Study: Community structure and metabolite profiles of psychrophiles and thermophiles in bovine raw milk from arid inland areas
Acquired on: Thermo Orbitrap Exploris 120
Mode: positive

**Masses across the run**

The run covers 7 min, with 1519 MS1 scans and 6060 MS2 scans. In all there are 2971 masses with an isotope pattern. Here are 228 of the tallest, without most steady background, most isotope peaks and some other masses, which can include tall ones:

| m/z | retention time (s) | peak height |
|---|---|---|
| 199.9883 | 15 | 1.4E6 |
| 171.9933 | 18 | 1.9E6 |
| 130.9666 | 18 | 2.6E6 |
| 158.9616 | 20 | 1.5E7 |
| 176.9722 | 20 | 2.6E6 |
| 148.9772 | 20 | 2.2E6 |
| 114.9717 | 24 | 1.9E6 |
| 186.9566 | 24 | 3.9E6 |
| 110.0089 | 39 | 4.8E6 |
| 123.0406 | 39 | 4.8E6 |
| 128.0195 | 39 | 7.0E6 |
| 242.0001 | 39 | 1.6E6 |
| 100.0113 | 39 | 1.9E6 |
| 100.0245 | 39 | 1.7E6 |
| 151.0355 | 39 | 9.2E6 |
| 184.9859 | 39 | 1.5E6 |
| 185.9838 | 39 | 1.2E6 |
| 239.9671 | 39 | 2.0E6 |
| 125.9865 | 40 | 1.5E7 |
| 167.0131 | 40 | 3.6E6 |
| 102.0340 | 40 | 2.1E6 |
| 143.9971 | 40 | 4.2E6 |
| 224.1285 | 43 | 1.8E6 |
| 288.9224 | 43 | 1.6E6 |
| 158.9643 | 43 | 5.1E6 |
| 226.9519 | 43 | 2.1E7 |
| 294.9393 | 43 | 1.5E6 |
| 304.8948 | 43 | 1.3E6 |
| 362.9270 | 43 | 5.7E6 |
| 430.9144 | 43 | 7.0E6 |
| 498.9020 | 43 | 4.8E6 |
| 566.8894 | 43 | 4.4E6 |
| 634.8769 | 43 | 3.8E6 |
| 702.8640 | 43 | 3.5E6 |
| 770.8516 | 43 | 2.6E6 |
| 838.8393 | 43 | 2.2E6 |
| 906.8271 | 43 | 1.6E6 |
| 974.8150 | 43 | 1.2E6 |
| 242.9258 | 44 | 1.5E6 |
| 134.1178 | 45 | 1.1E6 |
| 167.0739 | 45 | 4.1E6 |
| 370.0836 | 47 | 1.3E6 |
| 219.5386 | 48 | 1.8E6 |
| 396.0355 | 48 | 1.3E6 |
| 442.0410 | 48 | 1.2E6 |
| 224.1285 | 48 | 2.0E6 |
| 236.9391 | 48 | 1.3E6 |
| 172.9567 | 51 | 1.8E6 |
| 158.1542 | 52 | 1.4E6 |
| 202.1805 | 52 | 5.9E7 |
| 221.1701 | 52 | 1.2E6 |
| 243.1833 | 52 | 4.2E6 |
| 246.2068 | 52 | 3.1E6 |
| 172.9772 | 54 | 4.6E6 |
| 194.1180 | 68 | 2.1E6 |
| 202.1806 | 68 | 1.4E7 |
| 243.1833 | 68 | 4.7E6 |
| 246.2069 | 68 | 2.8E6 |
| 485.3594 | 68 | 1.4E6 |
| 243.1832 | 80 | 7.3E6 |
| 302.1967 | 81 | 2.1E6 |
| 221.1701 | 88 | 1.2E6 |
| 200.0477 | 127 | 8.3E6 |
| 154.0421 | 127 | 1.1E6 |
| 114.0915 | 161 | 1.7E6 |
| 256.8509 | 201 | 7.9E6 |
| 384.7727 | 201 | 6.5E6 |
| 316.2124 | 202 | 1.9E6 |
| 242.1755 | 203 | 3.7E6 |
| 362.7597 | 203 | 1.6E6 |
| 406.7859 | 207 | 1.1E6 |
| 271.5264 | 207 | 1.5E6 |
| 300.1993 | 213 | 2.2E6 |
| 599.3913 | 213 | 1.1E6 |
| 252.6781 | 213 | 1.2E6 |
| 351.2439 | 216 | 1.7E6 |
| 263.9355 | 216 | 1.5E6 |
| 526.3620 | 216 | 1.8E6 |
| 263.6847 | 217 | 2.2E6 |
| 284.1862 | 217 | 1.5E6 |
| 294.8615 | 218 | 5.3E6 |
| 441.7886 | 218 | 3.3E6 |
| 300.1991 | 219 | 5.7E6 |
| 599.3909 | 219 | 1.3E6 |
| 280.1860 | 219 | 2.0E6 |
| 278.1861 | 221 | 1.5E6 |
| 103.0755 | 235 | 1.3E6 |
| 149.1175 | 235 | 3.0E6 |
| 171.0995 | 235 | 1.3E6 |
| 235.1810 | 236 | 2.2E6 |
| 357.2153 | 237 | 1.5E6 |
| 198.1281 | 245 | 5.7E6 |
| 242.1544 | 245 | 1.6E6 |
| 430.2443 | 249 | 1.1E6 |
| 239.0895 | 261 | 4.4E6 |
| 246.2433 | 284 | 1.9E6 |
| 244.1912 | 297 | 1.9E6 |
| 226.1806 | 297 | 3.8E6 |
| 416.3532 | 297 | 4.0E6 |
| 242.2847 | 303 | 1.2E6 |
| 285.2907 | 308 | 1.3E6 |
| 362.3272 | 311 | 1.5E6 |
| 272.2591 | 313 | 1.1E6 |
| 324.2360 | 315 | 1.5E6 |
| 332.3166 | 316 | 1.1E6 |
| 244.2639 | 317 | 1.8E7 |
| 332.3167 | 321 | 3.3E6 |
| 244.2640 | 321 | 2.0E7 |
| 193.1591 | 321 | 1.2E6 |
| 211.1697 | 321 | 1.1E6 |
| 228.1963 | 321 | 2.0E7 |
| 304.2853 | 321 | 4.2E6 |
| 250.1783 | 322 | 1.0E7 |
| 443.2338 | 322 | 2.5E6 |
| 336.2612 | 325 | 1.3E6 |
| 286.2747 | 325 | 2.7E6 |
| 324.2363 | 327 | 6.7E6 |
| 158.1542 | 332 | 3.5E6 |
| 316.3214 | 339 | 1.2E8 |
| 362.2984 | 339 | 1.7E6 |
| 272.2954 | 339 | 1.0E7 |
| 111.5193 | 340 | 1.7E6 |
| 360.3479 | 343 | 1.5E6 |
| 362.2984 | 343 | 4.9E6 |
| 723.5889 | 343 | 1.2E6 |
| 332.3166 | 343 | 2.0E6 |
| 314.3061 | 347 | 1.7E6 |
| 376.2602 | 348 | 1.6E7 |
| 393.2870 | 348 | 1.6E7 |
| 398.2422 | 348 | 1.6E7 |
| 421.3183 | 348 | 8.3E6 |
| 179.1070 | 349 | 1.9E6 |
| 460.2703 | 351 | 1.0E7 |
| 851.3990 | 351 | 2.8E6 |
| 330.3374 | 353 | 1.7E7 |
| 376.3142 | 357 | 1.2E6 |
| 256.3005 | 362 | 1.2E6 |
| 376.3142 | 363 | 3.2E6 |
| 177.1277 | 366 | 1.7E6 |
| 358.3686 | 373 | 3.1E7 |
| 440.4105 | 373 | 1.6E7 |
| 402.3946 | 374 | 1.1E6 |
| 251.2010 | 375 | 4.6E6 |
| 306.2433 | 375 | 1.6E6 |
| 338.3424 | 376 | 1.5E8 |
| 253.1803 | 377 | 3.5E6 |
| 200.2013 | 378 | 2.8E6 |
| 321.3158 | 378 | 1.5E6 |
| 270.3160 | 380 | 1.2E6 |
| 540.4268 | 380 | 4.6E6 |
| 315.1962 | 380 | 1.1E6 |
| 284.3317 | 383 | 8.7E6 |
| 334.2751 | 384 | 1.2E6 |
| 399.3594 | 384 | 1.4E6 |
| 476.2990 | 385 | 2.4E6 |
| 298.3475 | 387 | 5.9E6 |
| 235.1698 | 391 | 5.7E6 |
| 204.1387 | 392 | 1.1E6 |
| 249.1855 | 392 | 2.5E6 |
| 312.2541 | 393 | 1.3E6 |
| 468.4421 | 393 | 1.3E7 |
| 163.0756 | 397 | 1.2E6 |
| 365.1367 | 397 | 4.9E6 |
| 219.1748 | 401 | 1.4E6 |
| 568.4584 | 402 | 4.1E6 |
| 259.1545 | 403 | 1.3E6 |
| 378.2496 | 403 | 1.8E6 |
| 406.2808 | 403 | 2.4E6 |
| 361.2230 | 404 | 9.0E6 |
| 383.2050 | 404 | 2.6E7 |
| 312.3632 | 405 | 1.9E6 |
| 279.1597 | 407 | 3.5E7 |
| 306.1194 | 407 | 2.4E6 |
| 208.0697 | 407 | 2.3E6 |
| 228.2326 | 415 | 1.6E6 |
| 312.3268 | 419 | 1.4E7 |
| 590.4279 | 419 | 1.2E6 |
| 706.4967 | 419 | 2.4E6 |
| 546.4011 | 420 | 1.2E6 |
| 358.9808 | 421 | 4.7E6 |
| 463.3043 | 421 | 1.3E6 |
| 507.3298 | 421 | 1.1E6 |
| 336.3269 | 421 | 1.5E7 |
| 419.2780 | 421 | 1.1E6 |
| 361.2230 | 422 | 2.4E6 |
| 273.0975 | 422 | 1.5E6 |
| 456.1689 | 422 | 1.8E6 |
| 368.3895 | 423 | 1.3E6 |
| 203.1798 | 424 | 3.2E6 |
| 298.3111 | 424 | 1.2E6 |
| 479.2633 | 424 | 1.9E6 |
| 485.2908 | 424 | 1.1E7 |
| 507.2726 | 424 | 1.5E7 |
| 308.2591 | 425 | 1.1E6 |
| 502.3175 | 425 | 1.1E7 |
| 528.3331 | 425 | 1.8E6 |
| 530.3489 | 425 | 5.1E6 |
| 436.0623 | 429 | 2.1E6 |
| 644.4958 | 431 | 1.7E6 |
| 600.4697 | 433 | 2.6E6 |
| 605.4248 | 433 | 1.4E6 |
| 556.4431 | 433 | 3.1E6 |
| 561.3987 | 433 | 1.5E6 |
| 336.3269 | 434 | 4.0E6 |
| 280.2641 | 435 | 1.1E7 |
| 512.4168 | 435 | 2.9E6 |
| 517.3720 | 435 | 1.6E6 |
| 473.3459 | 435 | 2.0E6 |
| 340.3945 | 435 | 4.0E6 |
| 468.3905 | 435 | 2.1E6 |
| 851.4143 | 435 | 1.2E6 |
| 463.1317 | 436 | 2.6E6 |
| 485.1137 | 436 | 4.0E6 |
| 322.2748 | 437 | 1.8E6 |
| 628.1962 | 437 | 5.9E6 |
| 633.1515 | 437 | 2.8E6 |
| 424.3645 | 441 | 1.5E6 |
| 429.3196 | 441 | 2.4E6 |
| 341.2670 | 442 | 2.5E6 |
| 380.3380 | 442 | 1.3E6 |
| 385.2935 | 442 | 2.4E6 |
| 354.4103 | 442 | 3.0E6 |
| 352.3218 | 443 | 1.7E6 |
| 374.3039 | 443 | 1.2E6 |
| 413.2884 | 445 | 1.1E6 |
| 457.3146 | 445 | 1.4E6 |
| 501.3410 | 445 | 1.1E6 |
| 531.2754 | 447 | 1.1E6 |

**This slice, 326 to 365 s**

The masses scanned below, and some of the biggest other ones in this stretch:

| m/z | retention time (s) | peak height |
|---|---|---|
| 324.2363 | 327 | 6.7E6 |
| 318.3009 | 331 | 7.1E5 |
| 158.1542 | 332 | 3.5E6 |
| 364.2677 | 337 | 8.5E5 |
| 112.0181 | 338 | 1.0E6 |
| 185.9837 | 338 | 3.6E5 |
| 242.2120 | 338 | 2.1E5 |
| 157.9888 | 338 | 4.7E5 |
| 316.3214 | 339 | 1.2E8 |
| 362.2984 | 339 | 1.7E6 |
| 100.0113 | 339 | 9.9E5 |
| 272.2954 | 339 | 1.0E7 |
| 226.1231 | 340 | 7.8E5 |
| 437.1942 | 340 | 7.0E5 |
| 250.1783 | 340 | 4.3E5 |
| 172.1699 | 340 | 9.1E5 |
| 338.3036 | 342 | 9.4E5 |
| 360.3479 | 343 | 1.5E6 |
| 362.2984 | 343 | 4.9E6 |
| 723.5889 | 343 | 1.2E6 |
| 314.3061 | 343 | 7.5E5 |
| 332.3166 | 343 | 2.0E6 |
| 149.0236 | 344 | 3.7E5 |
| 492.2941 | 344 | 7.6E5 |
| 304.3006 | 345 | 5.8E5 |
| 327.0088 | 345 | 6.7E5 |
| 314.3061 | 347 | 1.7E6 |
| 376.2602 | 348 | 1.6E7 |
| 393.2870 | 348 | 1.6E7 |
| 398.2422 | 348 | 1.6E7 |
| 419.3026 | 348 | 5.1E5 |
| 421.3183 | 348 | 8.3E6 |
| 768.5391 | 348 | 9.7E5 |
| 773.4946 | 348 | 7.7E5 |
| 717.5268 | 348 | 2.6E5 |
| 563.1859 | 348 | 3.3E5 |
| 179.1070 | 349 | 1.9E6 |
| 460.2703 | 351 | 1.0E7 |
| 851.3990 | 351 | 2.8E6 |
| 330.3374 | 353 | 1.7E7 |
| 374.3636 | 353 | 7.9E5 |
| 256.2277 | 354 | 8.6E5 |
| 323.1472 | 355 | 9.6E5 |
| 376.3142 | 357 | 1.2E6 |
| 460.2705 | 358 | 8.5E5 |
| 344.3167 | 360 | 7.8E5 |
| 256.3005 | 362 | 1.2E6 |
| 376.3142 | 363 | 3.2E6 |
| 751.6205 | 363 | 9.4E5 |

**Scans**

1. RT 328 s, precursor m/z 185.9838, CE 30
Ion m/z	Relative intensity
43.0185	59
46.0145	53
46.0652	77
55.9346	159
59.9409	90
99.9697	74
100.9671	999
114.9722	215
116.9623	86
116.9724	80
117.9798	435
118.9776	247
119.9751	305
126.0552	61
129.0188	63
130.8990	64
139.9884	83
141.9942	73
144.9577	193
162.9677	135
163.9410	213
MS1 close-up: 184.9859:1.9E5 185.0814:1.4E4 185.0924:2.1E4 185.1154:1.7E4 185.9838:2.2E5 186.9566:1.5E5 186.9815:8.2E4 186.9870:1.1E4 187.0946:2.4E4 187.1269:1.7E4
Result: Likely inorganic or metal-containing ion.

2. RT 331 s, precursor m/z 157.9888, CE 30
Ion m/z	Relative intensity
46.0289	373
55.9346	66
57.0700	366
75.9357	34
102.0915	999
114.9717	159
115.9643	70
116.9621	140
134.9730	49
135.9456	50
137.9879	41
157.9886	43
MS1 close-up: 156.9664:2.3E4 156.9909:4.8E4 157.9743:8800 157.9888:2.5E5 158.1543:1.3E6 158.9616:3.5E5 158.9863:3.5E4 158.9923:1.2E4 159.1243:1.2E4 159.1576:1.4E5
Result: Likely inorganic or metal-containing ion. This scan alone may not settle the call. The spectrum may be mixed.

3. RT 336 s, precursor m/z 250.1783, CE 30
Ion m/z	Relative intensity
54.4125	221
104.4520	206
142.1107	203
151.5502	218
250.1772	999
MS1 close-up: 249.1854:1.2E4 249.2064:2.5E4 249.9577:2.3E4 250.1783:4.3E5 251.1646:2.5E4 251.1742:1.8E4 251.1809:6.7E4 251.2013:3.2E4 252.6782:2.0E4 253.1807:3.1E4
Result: Ion formula C13H25NNaO2+; adduct and structure open. Another ion of the same compound would help confirm this.

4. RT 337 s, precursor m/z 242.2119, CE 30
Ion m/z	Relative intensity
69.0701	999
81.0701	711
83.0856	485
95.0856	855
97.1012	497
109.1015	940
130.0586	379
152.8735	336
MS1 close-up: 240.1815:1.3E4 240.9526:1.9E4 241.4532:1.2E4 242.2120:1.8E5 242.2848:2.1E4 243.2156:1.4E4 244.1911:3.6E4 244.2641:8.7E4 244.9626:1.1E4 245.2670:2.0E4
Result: Ion C14H28NO2+, likely [M+NH4]+ of C14H24O2; structure open.
Peak formulas, by exact mass: 69.0701: C5H9+ (C9H19NO2 lost); 81.0701: C6H9+ (C8H19NO2 lost); 83.0856: C6H11+ (C8H17NO2 lost); 95.0856: C7H11+ (C7H17NO2 lost); 97.1012: C7H13+ (C7H15NO2 lost); 109.1015: C8H13+ (C6H15NO2 lost)

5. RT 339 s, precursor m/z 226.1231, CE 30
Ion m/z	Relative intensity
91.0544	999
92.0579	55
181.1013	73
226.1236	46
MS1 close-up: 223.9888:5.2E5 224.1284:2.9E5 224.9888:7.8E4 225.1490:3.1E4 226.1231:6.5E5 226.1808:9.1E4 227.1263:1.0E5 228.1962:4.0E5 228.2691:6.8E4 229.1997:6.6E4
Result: Ion formula C15H16NO+; adduct and structure open.
Peak formulas, by exact mass: 91.0544: C7H7+ (C8H9NO lost); 181.1013: C14H13+ (CH3NO lost); 226.1236: C15H16NO+ precursor

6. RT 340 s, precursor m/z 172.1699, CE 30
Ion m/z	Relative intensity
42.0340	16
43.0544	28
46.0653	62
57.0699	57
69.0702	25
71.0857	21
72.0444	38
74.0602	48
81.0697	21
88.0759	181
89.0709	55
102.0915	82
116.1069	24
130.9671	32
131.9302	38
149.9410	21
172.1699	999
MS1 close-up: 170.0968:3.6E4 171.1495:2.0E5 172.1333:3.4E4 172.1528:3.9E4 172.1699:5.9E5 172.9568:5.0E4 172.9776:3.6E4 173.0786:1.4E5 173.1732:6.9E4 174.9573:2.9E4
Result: Ion C10H22NO+, likely [M+H]+ of C10H21NO; structure open.
Possible structures for C10H21NO [M+H]+ (probability): Decanamide, CCCCCCCCCC(N)=O (35%); not listed (65%)
Peak formulas, by exact mass: 42.0340: C2H4N+ (C8H18O lost); 43.0544: C3H7+ (C7H15NO lost); 46.0653: C2H8N+ (C8H14O lost); 57.0699: C4H9+ (C6H13NO lost); 69.0702: C5H9+ (C5H13NO lost); 71.0857: C5H11+ (C5H11NO lost); 72.0444: C3H6NO+ (C7H16 lost); 74.0602: C3H8NO+ (C7H14 lost); 81.0697: C6H9+; 88.0759: C4H10NO+ (C6H12 lost); 102.0915: C5H12NO+ (C5H10 lost); 116.1069: C6H14NO+ (C4H8 lost); 172.1699: C10H22NO+ precursor

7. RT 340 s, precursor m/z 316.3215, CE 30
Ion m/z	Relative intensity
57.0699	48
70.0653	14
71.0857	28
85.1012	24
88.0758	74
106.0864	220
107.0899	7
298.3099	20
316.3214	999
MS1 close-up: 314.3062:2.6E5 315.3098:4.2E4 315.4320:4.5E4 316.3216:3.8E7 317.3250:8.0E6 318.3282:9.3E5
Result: Ion formula C19H42NO2+; adduct and structure open.
Peak formulas, by exact mass: 57.0699: C4H9+; 71.0857: C5H11+; 85.1012: C6H13+; 316.3214: C19H42NO2+ precursor

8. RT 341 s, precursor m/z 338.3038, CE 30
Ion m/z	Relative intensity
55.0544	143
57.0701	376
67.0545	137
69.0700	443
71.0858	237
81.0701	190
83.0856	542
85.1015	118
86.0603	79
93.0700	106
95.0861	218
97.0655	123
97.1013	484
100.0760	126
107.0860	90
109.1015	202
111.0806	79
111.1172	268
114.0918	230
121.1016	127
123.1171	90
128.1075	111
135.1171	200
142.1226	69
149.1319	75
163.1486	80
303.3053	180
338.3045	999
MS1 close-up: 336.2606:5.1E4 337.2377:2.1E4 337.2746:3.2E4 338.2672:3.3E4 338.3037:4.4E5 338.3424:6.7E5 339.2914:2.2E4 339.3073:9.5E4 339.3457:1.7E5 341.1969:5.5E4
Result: Ion formula C19H41NNaO2+; adduct and structure open. Another ion of the same compound would help confirm this.
Peak formulas, by exact mass: 55.0544: C4H7+; 57.0701: C4H9+; 67.0545: C5H7+; 69.0700: C5H9+; 71.0858: C5H11+; 81.0701: C6H9+; 83.0856: C6H11+; 85.1015: C6H13+; 86.0603: C4H8NO+; 93.0700: C7H9+; 95.0861: C7H11+; 97.0655: C6H9O+; 97.1013: C7H13+; 100.0760: C5H10NO+; 107.0860: C8H11+; 109.1015: C8H13+; 111.0806: C7H11O+; 111.1172: C8H15+; 114.0918: C6H12NO+; 121.1016: C9H13+; 123.1171: C9H15+; 128.1075: C7H14NO+; 135.1171: C10H15+; 142.1226: C8H16NO+; 149.1319: C11H17+; 163.1486: C12H19+; 338.3045: C19H41NNaO2+ precursor

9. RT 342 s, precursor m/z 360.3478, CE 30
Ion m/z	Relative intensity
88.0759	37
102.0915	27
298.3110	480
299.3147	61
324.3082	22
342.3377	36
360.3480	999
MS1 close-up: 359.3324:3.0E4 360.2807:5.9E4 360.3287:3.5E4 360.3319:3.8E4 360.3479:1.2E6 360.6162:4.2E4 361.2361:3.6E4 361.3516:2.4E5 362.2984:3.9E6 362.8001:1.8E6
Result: Ion C21H46NO3+, likely [M+H]+ of C21H45NO3; structure open.
Possible structures for C21H45NO3 [M+H]+ (probability): CCCCCCCCCCCCCCCN(CCO)CCOCCO (in silico) (21%); not listed (79%)
Peak formulas, by exact mass: 88.0759: C4H10NO+; 102.0915: C5H12NO+; 298.3110: C19H40NO+ (C2H6O2 lost); 342.3377: C21H44NO2+ (H2O lost); 360.3480: C21H46NO3+ precursor

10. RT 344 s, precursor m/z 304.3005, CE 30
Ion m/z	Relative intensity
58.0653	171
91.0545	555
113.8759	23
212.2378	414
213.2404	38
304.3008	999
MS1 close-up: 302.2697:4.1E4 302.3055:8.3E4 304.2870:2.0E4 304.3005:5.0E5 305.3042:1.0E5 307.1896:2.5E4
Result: Ion formula C21H38N+; adduct and structure open. Class: Benzene and substituted derivatives.
Peak formulas, by exact mass: 58.0653: C3H8N+; 91.0545: C7H7+; 212.2378: C14H30N+ (C7H8 lost); 304.3008: C21H38N+ precursor

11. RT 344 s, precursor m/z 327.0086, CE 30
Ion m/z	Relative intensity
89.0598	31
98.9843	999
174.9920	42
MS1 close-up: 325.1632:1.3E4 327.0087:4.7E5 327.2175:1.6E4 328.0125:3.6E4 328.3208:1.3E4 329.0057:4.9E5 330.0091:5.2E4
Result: Ion formula C9H19Cl3O4P+; adduct and structure open. Class: Organic phosphoric acids and derivatives.
Possible structures for C9H18Cl3O4P [M+H]+ (probability): Tris(1-chloro-2-propyl)phosphate, CC(CCl)OP(=O)(OC(C)CCl)OC(C)CCl (28%); bis(1-chloropropan-2-yl) 2-chloropropyl phosphate, CC(Cl)COP(=O)(OC(C)CCl)OC(C)CCl (5%); Tris(2-chloropropyl) phosphate, CC(Cl)COP(=O)(OCC(C)Cl)OCC(C)Cl (4%); not listed (63%)

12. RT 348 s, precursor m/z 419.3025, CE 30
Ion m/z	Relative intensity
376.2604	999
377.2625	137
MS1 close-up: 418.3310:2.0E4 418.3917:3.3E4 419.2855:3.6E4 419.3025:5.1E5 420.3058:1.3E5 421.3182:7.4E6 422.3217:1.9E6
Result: Tentative composition C23H39N4O3+. This scan alone may not settle the call.
Peak formulas, by exact mass: 376.2604: C21H34N3O3+ (C2H5N lost)

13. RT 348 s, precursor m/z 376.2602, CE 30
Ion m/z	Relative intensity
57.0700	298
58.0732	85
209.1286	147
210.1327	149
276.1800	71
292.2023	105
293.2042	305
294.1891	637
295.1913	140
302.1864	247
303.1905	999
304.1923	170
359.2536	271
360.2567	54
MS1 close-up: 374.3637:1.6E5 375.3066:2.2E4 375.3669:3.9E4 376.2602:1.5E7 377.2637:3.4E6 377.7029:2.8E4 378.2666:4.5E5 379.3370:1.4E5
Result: Tentative composition C21H34N3O3+. May be an in-source fragment. Some main peaks are unassigned, so the spectrum may be mixed.

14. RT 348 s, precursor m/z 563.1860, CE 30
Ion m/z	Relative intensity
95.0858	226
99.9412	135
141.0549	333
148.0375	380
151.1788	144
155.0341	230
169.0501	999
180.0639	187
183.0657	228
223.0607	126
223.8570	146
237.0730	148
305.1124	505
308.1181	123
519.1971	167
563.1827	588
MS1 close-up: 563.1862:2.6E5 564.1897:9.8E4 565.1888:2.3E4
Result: Precursor loses CO2 to 519.1971. Small ions: 169.0501 C8H9O4+, 155.0341 C7H7O4+, 141.0549 C7H9O3+, 95.0858 C7H11+.

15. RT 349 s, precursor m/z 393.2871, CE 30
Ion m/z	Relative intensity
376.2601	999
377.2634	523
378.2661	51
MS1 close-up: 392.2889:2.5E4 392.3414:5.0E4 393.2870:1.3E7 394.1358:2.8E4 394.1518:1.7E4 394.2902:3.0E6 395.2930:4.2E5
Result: Appears at about the same time as scan 13, and together they fit one molecule, C21H33N3O3, as [M+H]+ there and [M+NH4]+ here. That would make the ion C21H37N4O3+.
Possible structures for C21H33N3O3 [M+NH4]+ (probability): CC(C)(C)C(=O)Nc1cc(NC(=O)C(C)(C)C)cc(NC(=O)C(C)(C)C)c1 (46%); not listed (54%)
Peak formulas, by exact mass: 376.2601: C21H34N3O3+ (NH3 lost)

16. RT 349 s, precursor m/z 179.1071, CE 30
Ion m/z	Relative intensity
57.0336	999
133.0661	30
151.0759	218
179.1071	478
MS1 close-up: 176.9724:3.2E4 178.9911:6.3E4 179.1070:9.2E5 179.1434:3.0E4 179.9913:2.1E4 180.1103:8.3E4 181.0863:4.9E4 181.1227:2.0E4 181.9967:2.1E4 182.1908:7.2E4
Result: Ion C11H15O2+, likely [M+H]+ of C11H14O2; structure open.
Possible structures for C11H14O2 [M+H]+ (probability): 1-(4-ethoxyphenyl)propan-1-one, CCOc1ccc(C(=O)CC)cc1 (19%); 5-phenylvaleric acid, O=C(O)CCCCc1ccccc1 (5%); not listed (76%)
Peak formulas, by exact mass: 57.0336: C3H5O+ (C8H10O lost); 151.0759: C9H11O2+ (C2H4 lost); 179.1071: C11H15O2+ precursor

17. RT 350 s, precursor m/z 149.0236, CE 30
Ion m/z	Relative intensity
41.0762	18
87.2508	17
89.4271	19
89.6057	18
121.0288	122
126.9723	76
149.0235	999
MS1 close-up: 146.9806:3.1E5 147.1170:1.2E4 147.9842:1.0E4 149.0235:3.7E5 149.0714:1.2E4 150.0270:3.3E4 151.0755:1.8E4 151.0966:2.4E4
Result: Ion formula C8H5O3+; adduct and structure open. This scan alone may not settle the call.

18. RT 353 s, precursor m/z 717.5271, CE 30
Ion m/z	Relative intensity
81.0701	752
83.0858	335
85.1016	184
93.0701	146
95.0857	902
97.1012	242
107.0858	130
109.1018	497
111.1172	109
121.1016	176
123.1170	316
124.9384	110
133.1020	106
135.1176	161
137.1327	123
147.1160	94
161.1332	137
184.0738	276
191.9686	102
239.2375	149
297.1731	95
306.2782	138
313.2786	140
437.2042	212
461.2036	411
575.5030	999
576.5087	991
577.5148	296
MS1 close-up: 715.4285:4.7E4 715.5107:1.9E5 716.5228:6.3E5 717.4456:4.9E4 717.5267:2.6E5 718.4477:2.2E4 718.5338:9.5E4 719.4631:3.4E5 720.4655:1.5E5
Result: Tentative composition C39H75NO8P+. Class: Glycerophospholipids. The selected precursor is its M+1 isotope peak.

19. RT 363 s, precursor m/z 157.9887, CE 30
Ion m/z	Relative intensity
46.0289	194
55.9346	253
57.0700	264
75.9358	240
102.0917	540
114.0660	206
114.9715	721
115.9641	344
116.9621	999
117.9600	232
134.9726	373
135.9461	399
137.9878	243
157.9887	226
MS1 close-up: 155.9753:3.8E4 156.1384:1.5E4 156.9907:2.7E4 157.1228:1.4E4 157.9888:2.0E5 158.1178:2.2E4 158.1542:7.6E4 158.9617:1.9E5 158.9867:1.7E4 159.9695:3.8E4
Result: Likely inorganic or metal-containing ion.

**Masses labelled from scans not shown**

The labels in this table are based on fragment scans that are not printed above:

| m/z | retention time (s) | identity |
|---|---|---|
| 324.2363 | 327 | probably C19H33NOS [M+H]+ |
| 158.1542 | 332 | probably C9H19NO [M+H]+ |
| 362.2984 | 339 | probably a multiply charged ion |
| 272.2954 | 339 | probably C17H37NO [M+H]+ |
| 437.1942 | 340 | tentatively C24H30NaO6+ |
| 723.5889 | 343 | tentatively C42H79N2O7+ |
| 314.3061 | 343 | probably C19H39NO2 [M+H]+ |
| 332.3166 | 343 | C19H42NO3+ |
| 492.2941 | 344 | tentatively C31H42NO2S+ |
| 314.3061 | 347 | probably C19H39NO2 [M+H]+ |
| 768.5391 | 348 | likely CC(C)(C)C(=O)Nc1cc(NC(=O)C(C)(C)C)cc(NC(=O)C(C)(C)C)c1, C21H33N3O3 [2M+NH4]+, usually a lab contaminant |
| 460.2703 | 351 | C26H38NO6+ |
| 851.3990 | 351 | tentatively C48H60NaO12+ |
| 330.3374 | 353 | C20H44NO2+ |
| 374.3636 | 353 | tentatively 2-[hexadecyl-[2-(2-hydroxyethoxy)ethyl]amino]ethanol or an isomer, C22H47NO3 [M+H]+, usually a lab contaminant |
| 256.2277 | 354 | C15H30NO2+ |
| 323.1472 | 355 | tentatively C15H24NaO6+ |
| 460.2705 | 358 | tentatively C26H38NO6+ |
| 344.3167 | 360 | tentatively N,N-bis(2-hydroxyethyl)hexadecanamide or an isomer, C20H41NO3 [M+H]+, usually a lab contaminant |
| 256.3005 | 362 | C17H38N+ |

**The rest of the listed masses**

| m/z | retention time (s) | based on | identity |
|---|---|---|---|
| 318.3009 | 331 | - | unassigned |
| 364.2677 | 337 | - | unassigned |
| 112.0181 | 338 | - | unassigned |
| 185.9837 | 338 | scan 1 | probably an inorganic or metal-containing ion |
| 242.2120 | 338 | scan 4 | probably C14H24O2 [M+NH4]+ |
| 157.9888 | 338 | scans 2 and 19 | probably an inorganic or metal-containing ion |
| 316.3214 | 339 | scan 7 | C19H42NO2+ |
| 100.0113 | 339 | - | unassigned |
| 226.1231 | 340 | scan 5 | C15H16NO+ |
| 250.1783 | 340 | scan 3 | probably C13H25NNaO2+ |
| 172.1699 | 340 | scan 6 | probably C10H21NO [M+H]+ |
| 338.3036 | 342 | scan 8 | probably C19H41NNaO2+ |
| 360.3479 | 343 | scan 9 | probably C21H45NO3 [M+H]+ |
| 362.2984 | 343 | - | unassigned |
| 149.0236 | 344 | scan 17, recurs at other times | probably C8H5O3+ (perhaps background, or a peak's tail) |
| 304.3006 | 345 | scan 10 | C21H38N+ |
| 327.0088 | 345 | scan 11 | C9H19Cl3O4P+ |
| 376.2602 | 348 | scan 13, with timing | probably [M+H]+ of the molecule that gives 768.5391 (C21H33N3O3), usually a lab contaminant |
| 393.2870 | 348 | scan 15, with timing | probably [M+NH4]+ of the molecule that gives 768.5391 (C21H33N3O3), usually a lab contaminant |
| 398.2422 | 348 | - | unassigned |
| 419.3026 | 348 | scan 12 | tentatively C23H39N4O3+ |
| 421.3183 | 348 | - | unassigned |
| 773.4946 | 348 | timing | probably [2M+Na]+ of the molecule that gives 768.5391 (C21H33N3O3), usually a lab contaminant |
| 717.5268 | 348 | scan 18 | perhaps an isotope peak of C39H75NO8P+ |
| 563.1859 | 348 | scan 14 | unassigned |
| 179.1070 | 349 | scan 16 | probably C11H14O2 [M+H]+ |
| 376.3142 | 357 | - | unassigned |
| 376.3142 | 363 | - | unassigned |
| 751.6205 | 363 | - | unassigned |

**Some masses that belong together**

- At 348 s, 4 masses probably come from one molecule, likely CC(C)(C)C(=O)Nc1cc(NC(=O)C(C)(C)C)cc(NC(=O)C(C)(C)C)c1 (C21H33N3O3), usually a lab contaminant: 768.5391 [2M+NH4]+, 376.2602 [M+H]+, 393.2870 [M+NH4]+ and 773.4946 [2M+Na]+.